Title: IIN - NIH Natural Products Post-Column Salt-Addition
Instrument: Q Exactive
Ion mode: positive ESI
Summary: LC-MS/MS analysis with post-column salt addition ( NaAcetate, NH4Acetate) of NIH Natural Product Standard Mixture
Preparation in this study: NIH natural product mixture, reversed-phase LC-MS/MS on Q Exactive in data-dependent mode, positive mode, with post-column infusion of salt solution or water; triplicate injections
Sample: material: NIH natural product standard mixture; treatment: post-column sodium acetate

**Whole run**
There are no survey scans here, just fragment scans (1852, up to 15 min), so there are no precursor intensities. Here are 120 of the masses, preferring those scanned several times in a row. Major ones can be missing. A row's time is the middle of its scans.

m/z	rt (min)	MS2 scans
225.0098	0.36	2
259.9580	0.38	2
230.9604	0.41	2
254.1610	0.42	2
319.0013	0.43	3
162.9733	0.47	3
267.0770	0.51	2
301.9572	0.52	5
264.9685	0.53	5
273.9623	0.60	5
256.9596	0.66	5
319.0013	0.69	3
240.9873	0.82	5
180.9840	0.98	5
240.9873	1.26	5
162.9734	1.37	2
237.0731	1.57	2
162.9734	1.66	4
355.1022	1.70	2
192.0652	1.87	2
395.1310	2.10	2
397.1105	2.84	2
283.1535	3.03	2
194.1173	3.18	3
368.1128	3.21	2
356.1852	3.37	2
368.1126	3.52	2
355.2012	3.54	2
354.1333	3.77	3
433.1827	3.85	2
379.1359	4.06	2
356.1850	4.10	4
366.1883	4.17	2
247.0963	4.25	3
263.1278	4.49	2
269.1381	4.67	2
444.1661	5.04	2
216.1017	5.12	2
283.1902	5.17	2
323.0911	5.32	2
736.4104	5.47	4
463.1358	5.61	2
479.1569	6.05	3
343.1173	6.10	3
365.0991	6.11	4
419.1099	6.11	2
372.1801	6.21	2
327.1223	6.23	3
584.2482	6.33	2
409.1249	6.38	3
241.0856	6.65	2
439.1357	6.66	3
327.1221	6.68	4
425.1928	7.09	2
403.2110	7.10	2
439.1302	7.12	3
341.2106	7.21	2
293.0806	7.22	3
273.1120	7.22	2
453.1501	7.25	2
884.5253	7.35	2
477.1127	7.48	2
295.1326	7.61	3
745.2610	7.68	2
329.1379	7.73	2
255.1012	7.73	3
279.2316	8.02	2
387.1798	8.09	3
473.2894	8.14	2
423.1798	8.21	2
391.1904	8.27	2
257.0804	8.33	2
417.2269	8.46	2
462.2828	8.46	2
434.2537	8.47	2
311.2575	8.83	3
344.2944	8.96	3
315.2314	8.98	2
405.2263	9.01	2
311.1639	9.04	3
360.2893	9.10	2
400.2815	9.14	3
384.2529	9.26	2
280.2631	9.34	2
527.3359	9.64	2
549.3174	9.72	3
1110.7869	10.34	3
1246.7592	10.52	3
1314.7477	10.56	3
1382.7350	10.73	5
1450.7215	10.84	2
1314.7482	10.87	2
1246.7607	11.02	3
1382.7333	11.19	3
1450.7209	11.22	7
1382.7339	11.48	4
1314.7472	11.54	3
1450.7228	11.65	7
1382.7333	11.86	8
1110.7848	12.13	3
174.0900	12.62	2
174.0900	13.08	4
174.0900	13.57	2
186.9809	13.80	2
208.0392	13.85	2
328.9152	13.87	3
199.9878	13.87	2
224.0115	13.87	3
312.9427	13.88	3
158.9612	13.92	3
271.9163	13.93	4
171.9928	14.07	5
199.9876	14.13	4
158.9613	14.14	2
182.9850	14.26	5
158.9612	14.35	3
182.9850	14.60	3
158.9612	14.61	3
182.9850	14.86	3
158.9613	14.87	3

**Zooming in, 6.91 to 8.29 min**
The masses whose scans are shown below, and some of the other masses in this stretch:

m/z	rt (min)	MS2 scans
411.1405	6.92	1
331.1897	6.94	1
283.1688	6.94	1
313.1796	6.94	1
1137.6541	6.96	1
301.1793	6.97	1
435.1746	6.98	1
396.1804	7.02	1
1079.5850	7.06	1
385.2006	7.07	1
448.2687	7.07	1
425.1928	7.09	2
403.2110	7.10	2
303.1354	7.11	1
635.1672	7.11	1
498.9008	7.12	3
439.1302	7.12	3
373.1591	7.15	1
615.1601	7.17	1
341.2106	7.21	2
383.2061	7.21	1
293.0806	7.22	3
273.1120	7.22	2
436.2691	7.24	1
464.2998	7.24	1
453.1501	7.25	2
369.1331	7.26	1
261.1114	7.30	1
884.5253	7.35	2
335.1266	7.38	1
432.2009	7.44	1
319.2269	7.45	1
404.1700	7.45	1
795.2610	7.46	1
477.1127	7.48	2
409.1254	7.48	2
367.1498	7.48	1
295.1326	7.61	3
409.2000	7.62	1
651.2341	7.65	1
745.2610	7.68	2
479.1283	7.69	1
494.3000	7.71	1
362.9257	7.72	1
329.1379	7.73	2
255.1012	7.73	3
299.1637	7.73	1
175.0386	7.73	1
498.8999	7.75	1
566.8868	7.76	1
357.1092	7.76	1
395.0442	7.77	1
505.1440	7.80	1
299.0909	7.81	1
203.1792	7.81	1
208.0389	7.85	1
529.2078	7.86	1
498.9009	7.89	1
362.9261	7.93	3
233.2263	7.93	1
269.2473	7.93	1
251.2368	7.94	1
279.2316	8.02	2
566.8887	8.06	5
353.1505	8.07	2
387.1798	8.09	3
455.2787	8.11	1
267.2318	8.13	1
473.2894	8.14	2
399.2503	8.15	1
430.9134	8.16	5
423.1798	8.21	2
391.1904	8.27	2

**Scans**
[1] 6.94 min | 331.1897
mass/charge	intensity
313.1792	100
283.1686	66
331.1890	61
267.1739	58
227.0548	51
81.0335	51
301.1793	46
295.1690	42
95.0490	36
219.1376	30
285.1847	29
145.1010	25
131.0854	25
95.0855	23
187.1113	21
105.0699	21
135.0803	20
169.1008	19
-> The ion is C20H27O4+.
Structure candidates for C20H26O4 [M+H]+, most likely first:
- Dehydrohautriwaic acid, CC1CCC2(CO)C(C(=O)O)=CC=CC2C1(C)CCc1ccoc1 25%
- something else 75%
Peak assignments:
- 331.1890 precursor
- 313.1792 C20H25O3+ loss of H2O
- 301.1793 C19H25O3+ loss of CH2O
- 295.1690 C20H23O2+ loss of 2 H2O
- 285.1847 C19H25O2+ loss of CH2O2
- 283.1686 C19H23O2+ loss of CH4O2
- 267.1739 C19H23O+ loss of CH2O2 + H2O
- 219.1376 C14H19O2+
- 187.1113 C13H15O+
- 169.1008 C13H13+
- 145.1010 C11H13+
- 135.0803 C9H11O+
- 131.0854 C10H11+
- 105.0699 C8H9+
- 95.0855 C7H11+
- 95.0490 C6H7O+
- 81.0335 C5H5O+

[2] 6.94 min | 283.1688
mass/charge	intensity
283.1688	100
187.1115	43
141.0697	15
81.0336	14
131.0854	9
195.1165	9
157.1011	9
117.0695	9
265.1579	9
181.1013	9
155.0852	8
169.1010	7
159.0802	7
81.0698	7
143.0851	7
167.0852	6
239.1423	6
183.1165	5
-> The ion is C19H23O2+.
Peak assignments:
- 283.1688 precursor
- 265.1579 C19H21O+ loss of H2O
- 239.1423 C17H19O+ loss of C2H4O
- 195.1165 C15H15+ loss of C4H8O2
- 187.1115 C13H15O+ loss of C6H8O
- 183.1165 C14H15+
- 181.1013 C14H13+
- 169.1010 C13H13+
- 167.0852 C13H11+
- 159.0802 C11H11O+
- 157.1011 C12H13+
- 155.0852 C12H11+
- 143.0851 C11H11+
- 141.0697 C11H9+
- 131.0854 C10H11+
- 117.0695 C9H9+
- 81.0698 C6H9+
- 81.0336 C5H5O+

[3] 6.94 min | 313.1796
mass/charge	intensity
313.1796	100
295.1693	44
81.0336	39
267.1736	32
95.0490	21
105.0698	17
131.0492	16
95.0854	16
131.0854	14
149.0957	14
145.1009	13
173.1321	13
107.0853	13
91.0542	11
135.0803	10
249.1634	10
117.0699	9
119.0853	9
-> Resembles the [M+H]+ spectrum of 1-Naphthalenecarboxylic acid, 5-[2-(3-furanyl)ethyl]decahydro-1,4a-dimethyl-6-methylene-, (1S,4aS,5R)- (C=C1CCC2C(C)(C(=O)O)CCCC2(C)C1CCc1ccoc1, m/z 317.2111); the precursor differs by -H4. That gives C20H24O3 ([M+H]+). Likely change: four fewer hydrogens (two more double bonds or rings). The formula is firmer than the structure.
Peak assignments:
- 313.1796 precursor
- 295.1693 C20H23O2+ loss of H2O
- 267.1736 C19H23O+ loss of CH2O2
- 249.1634 C19H21+ loss of CH2O2 + H2O
- 173.1321 C13H17+
- 149.0957 C10H13O+
- 145.1009 C11H13+
- 135.0803 C9H11O+
- 131.0854 C10H11+
- 131.0492 C9H7O+
- 119.0853 C9H11+
- 117.0699 C9H9+
- 107.0853 C8H11+
- 105.0698 C8H9+
- 95.0854 C7H11+
- 95.0490 C6H7O+
- 91.0542 C7H7+
- 81.0336 C5H5O+

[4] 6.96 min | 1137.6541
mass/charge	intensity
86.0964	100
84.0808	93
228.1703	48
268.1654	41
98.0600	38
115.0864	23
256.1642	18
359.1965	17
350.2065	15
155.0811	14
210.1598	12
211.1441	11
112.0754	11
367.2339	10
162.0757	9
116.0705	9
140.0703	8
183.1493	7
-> [M+H]+ of C57H88N10O14; a weak lead is CCC(C)C1NC(=O)C(CCC(N)=O)N(C)C(=O)C(C(C)C)N(C)C(=O)CNC(=O)C2CCCN2C(=O)C(Cc2ccccc2)NC(=O)C(C(C)CC)OC(=O)C(CCC(=O)O)N(C)C(=O)C(C(C)C)NC(=O)C2CCCCN2C1=O or something close to it.
Peak assignments:
- 350.2065 C18H28N3O4+
- 268.1654 C13H22N3O3+
- 228.1703 C11H22N3O2+
- 211.1441 C11H19N2O2+
- 210.1598 C11H20N3O+
- 183.1493 C10H19N2O+
- 162.0757 C6H12NO4+
- 155.0811 C7H11N2O2+
- 140.0703 C7H10NO2+
- 116.0705 C5H10NO2+
- 115.0864 C5H11N2O+
- 112.0754 C6H10NO+
- 98.0600 C5H8NO+
- 86.0964 C5H12N+
- 84.0808 C5H10N+

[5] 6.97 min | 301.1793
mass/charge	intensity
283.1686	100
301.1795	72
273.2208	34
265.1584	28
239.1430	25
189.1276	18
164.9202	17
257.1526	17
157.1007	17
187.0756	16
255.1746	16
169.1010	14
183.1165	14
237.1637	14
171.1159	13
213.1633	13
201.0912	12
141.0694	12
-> The ion is C19H25O3+.
Peak assignments:
- 301.1795 precursor
- 283.1686 C19H23O2+ loss of H2O
- 265.1584 C19H21O+ loss of 2 H2O
- 257.1526 C17H21O2+ loss of C2H4O
- 255.1746 C18H23O+ loss of CH2O2
- 239.1430 C17H19O+ loss of C2H6O2
- 237.1637 C18H21+ loss of CH2O2 + H2O
- 213.1633 C16H21+ loss of C3H4O3
- 201.0912 C13H13O2+
- 189.1276 C13H17O+
- 187.0756 C12H11O2+
- 183.1165 C14H15+
- 171.1159 C13H15+
- 169.1010 C13H13+
- 157.1007 C12H13+
- 141.0694 C11H9+

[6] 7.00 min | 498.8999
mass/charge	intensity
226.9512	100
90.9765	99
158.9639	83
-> Reads as salt cluster ion.

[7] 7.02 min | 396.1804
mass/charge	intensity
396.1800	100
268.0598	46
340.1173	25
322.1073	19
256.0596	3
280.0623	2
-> Ion C23H26NO5+, likely [M+H]+ of C23H25NO5; structure open. Class: Quinolines and derivatives.
Peak assignments:
- 396.1800 precursor
- 340.1173 C19H18NO5+ loss of C4H8
- 322.1073 C19H16NO4+ loss of C4H10O
- 268.0598 C15H10NO4+
- 256.0596 C14H10NO4+

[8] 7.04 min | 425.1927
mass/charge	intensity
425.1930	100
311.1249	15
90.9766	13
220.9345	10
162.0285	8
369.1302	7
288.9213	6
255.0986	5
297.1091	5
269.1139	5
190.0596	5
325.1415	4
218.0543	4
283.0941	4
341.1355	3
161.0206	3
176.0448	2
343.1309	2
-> Ion C23H30NaO6+, likely [M+Na]+ of C23H30O6; structure open.
Structure candidates for C23H30O6 [M+Na]+, most likely first:
- Citreoviridin, COc1cc(=O)oc(C=CC=CC=CC(C)=CC2(C)OC(C)C(C)(O)C2O)c1C 6%
- COc1cc(=O)oc(C2(C)OC2C(C)=CC(C)=CC2(C)OC(C)C3(C)OC23)c1C 3%
- COc1cc(=O)oc(C(C)=CC(C)=CC(C)=CC2(CO)OC(C)C3(C)OC23)c1C (in silico) 3%
- COc1cc(=O)oc(C(C)=CC(C)=CC2(C)OC2C2(C)OC(C)C3(C)OC32)c1C (in silico) 3%
- something else 85%
Peak assignments:
- 425.1930 precursor
- 369.1302 C19H22NaO6+ loss of C4H8
- 341.1355 C18H22NaO5+ loss of C5H8O
- 325.1415 C18H22NaO4+
- 311.1249 C17H20NaO4+
- 297.1091 C16H18NaO4+
- 283.0941 C15H16NaO4+
- 269.1139 C15H18NaO3+
- 255.0986 C14H16NaO3+
- 218.0543 C10H11NaO4+•
- 190.0596 C9H11NaO3+•
- 176.0448 C8H9NaO3+•
- 162.0285 C7H7NaO3+•
- 161.0206 C7H6NaO3+

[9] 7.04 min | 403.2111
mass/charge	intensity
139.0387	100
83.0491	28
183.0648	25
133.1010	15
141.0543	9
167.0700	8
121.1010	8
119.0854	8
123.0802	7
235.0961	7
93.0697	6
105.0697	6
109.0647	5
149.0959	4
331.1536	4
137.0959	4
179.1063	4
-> Comes out with scan 8, and together they fit one molecule, C23H30O6, as [M+Na]+ there and [M+H]+ here. That would make the ion C23H31O6+.
Peak assignments:
- 331.1536 C19H23O5+ loss of C4H8O
- 235.0961 C13H15O4+
- 183.0648 C9H11O4+
- 179.1063 C11H15O2+
- 167.0700 C9H11O3+
- 149.0959 C10H13O+
- 141.0543 C7H9O3+
- 139.0387 C7H7O3+
- 137.0959 C9H13O+
- 133.1010 C10H13+
- 123.0802 C8H11O+
- 121.1010 C9H13+
- 119.0854 C9H11+
- 109.0647 C7H9O+
- 105.0697 C8H9+
- 93.0697 C7H9+
- 83.0491 C5H7O+

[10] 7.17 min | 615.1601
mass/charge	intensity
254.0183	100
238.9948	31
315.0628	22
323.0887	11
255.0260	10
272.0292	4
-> Ranked ion formulas (unconfirmed): C35H28NaO9+ 0.23.

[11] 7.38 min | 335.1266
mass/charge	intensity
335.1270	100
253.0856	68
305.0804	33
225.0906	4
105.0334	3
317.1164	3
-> [M+H]+ of C21H18O4; a weak lead is Isopongaflavone, COc1cc2c(c3oc(-c4ccccc4)cc(=O)c13)C=CC(C)(C)O2 or something close to it.
Structure candidates for C21H18O4 [M+H]+, most likely first:
- Isopongaflavone, COc1cc2c(c3oc(-c4ccccc4)cc(=O)c13)C=CC(C)(C)O2 10%
- pongaflavone, COc1c(-c2ccccc2)oc2c3c(ccc2c1=O)OC(C)(C)C=C3 4%
- something else 86%
Peak assignments:
- 335.1270 precursor
- 317.1164 C21H17O3+ loss of H2O
- 305.0804 C19H13O4+ loss of C2H6
- 253.0856 C16H13O3+ loss of C5H6O
- 225.0906 C15H13O2+
- 105.0334 C7H5O+

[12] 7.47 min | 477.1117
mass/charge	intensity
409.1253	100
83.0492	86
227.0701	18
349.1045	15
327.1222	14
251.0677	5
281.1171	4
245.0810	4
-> Ranked ion formulas (unconfirmed): C20H26N2NaO6S2+ 0.22.

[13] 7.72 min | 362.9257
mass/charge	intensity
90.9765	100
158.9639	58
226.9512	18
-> Reads as salt cluster ion.

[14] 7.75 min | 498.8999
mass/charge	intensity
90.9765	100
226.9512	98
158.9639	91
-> Reads as salt cluster ion.

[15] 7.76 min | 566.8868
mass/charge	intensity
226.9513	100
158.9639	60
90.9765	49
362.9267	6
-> Reads as salt cluster ion.

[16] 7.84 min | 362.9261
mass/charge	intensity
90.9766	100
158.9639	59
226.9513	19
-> Reads as salt cluster ion.

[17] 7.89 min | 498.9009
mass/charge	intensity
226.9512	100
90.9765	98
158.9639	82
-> Reads as salt cluster ion.

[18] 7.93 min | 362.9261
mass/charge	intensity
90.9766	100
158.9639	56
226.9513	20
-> Reads as salt cluster ion.

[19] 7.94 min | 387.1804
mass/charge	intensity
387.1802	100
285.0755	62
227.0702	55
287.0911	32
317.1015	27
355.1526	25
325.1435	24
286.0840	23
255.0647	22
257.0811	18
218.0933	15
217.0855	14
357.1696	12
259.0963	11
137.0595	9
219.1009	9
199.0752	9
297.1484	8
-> Ion C22H27O6+, likely [M+H]+ of C22H26O6; structure open. Class: Tannins.
Structure candidates for C22H26O6 [M+H]+, most likely first:
- Gomisin L2, COc1c(O)cc2c(c1OC)-c1c(cc3c(c1OC)OCO3)CC(C)C(C)C2 18%
- (+)Gomisin-M2, COc1cc2c(c(OC)c1OC)-c1c(cc3c(c1O)OCO3)CC(C)C(C)C2 10%
- Schisanhenol B, COc1cc2c(c(O)c1OC)-c1c(cc3c(c1OC)OCO3)CC(C)C(C)C2 8%
- something else 64%
Peak assignments:
- 387.1802 precursor
- 357.1696 C21H25O5+ loss of CH2O
- 355.1526 C21H23O5+ loss of CH4O
- 325.1435 C20H21O4+ loss of C2H6O2
- 317.1015 C17H17O6+ loss of C5H10
- 297.1484 C19H21O3+ loss of C3H6O3
- 287.0911 C16H15O5+
- 286.0840 C16H14O5+•
- 285.0755 C16H13O5+
- 259.0963 C15H15O4+
- 257.0811 C15H13O4+
- 255.0647 C15H11O4+
- 227.0702 C14H11O3+
- 219.1009 C13H15O3+
- 218.0933 C13H14O3+•
- 217.0855 C13H13O3+
- 199.0752 C13H11O2+
- 137.0595 C8H9O2+

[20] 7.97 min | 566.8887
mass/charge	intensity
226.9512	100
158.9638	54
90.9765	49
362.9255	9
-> Reads as salt cluster ion.

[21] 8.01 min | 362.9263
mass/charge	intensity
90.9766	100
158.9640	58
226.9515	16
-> Reads as salt cluster ion.

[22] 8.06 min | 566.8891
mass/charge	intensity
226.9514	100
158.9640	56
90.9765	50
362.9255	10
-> Reads as salt cluster ion.

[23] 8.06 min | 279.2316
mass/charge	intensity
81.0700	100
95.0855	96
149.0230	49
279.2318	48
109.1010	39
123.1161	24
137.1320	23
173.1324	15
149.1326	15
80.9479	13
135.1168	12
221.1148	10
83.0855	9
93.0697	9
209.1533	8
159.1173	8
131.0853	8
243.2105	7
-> Likely the lipid FA 18:3 (C18H30O2, [M+H]+).
Peak assignments:
- 279.2318 precursor
- 243.2105 C18H27+ loss of 2 H2O
- 209.1533 C13H21O2+ loss of C5H10
- 149.1326 C11H17+
- 137.1320 C10H17+
- 135.1168 C10H15+
- 131.0853 C10H11+
- 123.1161 C9H15+
- 109.1010 C8H13+
- 95.0855 C7H11+
- 93.0697 C7H9+
- 83.0855 C6H11+
- 81.0700 C6H9+

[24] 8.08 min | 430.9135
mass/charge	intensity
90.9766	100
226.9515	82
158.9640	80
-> Reads as salt cluster ion.

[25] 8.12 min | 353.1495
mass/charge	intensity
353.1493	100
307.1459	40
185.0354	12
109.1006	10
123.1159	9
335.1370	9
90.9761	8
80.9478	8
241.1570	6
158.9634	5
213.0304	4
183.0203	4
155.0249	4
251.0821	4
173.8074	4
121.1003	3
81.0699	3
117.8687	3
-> Ranked ion formulas (unconfirmed): C18H26O5P+ 0.53. Top candidate: [M+H]+ of C18H25O5P. Under C18H26O5P+: assigned product ions: 307.1459 C17H24O3P+, 251.0821 C13H16O3P+, 213.0304 C9H10O4P+, 185.0354 C8H10O3P+, 183.0203 C8H8O3P+, 123.1159 C9H15+, 121.1003 C9H13+, 109.1006 C8H13+, 81.0699 C6H9+.

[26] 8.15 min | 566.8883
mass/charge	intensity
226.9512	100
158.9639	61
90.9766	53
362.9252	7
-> Reads as salt cluster ion.

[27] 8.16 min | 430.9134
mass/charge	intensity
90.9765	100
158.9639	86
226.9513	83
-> Reads as salt cluster ion.

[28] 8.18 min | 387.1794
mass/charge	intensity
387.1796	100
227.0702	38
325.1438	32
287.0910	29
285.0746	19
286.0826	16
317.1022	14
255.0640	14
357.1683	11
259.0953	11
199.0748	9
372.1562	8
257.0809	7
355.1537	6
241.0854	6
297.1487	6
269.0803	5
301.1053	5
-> Ion C22H27O6+, likely [M+H]+ of C22H26O6; structure open. Class: Tannins.
Structure candidates for C22H26O6 [M+H]+, most likely first:
- Gomisin L2, COc1c(O)cc2c(c1OC)-c1c(cc3c(c1OC)OCO3)CC(C)C(C)C2 18%
- (+)Gomisin-M2, COc1cc2c(c(OC)c1OC)-c1c(cc3c(c1O)OCO3)CC(C)C(C)C2 10%
- Schisanhenol B, COc1cc2c(c(O)c1OC)-c1c(cc3c(c1OC)OCO3)CC(C)C(C)C2 8%
- something else 64%
Peak assignments:
- 387.1796 precursor
- 372.1562 C21H24O6+•
- 357.1683 C21H25O5+ loss of CH2O
- 355.1537 C21H23O5+ loss of CH4O
- 325.1438 C20H21O4+ loss of C2H6O2
- 317.1022 C17H17O6+ loss of C5H10
- 297.1487 C19H21O3+ loss of C3H6O3
- 287.0910 C16H15O5+
- 286.0826 C16H14O5+•
- 285.0746 C16H13O5+
- 269.0803 C16H13O4+
- 259.0953 C15H15O4+
- 257.0809 C15H13O4+
- 255.0640 C15H11O4+
- 241.0854 C15H13O3+
- 227.0702 C14H11O3+
- 199.0748 C13H11O2+

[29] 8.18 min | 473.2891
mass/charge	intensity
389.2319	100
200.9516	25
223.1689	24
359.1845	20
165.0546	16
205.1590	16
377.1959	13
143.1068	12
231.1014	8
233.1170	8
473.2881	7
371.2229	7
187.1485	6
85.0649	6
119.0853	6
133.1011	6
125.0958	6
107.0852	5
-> Ion C28H41O6+, likely [M+H]+ of C28H40O6; structure open.
Peak assignments:
- 473.2881 precursor
- 389.2319 C23H33O5+ loss of C5H8O
- 377.1959 C21H29O6+ loss of C7H12
- 359.1845 C21H27O5+
- 233.1170 C14H17O3+
- 231.1014 C14H15O3+
- 223.1689 C14H23O2+
- 205.1590 C14H21O+
- 187.1485 C14H19+
- 165.0546 C9H9O3+
- 143.1068 C8H15O2+
- 133.1011 C10H13+
- 125.0958 C8H13O+
- 119.0853 C9H11+
- 107.0852 C8H11+
- 85.0649 C5H9O+

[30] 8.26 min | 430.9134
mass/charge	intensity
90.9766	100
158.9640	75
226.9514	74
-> Reads as salt cluster ion.

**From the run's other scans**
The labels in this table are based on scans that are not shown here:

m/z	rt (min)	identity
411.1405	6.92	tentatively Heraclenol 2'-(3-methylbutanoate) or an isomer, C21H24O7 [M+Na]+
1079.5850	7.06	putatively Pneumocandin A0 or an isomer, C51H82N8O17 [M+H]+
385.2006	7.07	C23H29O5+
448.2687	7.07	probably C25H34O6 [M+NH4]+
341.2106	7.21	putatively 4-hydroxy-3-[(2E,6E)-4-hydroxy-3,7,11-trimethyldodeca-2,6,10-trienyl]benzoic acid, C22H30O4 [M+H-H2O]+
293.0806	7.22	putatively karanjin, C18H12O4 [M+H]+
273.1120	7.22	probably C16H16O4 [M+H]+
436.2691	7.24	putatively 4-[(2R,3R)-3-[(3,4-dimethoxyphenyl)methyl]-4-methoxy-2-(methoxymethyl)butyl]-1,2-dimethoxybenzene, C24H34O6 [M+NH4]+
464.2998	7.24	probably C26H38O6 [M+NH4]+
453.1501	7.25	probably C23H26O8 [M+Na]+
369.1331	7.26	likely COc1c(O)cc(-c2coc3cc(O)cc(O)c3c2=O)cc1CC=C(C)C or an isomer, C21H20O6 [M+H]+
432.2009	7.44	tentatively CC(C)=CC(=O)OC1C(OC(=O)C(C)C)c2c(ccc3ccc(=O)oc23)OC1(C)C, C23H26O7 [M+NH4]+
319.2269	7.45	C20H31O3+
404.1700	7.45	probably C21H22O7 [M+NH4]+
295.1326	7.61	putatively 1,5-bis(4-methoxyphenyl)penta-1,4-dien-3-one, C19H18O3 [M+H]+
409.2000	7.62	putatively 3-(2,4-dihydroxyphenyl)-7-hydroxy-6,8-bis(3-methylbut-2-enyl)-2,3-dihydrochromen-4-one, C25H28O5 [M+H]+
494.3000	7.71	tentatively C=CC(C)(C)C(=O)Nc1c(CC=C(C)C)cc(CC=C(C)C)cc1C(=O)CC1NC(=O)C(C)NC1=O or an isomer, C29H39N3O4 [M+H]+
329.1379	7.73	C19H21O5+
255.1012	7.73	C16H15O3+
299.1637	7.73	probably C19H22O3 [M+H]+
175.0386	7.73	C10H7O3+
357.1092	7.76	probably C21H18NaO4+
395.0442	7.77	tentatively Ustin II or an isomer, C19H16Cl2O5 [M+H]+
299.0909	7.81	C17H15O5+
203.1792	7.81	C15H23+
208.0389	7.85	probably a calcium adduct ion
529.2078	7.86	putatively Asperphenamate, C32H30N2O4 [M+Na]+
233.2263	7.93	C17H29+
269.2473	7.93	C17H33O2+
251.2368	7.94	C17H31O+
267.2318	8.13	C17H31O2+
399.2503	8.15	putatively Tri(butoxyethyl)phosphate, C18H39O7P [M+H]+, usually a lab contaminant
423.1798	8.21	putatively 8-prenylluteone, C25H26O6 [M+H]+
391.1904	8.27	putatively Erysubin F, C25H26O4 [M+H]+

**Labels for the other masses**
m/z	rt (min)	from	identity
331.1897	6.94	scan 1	C20H27O4+
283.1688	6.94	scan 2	C19H23O2+
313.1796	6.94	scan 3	probably C20H24O3 [M+H]+
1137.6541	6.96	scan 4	tentatively CCC(C)C1NC(=O)C(CCC(N)=O)N(C)C(=O)C(C(C)C)N(C)C(=O)CNC(=O)C2CCCN2C(=O)C(Cc2ccccc2)NC(=O)C(C(C)CC)OC(=O)C(CCC(=O)O)N(C)C(=O)C(C(C)C)NC(=O)C2CCCCN2C1=O or an isomer, C57H88N10O14 [M+H]+
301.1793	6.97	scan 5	C19H25O3+
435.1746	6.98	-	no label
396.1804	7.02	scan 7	probably C23H25NO5 [M+H]+
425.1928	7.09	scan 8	probably C23H30O6 [M+Na]+
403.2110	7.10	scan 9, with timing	probably [M+H]+ of the molecule that gives 425.1928 (C23H30O6)
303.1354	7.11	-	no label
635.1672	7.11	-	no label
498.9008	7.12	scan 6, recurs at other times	probably a salt cluster ion (perhaps background, or a peak's tail)
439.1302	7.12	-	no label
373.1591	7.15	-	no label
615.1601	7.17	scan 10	no label
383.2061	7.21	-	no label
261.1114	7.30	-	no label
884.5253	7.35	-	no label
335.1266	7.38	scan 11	tentatively Isopongaflavone or an isomer, C21H18O4 [M+H]+
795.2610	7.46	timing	probably [2M+Na]+ of the molecule that gives 404.1700 (C21H22O7)
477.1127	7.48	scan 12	no label
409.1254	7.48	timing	probably [M+Na]+ of the molecule that gives 404.1700 (C21H22O7)
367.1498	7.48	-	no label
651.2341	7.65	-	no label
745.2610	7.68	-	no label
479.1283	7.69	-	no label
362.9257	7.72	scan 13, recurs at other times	probably a salt cluster ion (perhaps background, or a peak's tail)
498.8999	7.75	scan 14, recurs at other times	probably a salt cluster ion (perhaps background, or a peak's tail)
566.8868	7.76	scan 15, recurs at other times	probably a salt cluster ion (perhaps background, or a peak's tail)
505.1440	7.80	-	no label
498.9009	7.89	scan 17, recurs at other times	probably a salt cluster ion (perhaps background, or a peak's tail)
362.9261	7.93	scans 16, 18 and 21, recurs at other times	probably a salt cluster ion (perhaps background, or a peak's tail)
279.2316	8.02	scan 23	likely FA 18:3, C18H30O2 [M+H]+
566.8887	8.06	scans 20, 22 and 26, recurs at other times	probably a salt cluster ion (perhaps background, or a peak's tail)
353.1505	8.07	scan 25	no label
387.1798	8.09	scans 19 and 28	probably C22H26O6 [M+H]+
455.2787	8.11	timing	probably [M+H-H2O]+ of the molecule that gives 473.2894 (C28H40O6)
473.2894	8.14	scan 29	probably C28H40O6 [M+H]+
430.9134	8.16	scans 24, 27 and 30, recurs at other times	probably a salt cluster ion (perhaps background, or a peak's tail)

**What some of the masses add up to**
- At 7.09 min, 2 masses probably come from one molecule, C23H30O6: 425.1928 [M+Na]+ and 403.2110 [M+H]+.
- At 7.45 min, 3 masses probably come from one molecule, C21H22O7: 404.1700 [M+NH4]+, 409.1254 [M+Na]+ and 795.2610 [2M+Na]+.
- At 8.14 min, 2 masses probably come from one molecule, C28H40O6: 473.2894 [M+H]+ and 455.2787 [M+H-H2O]+.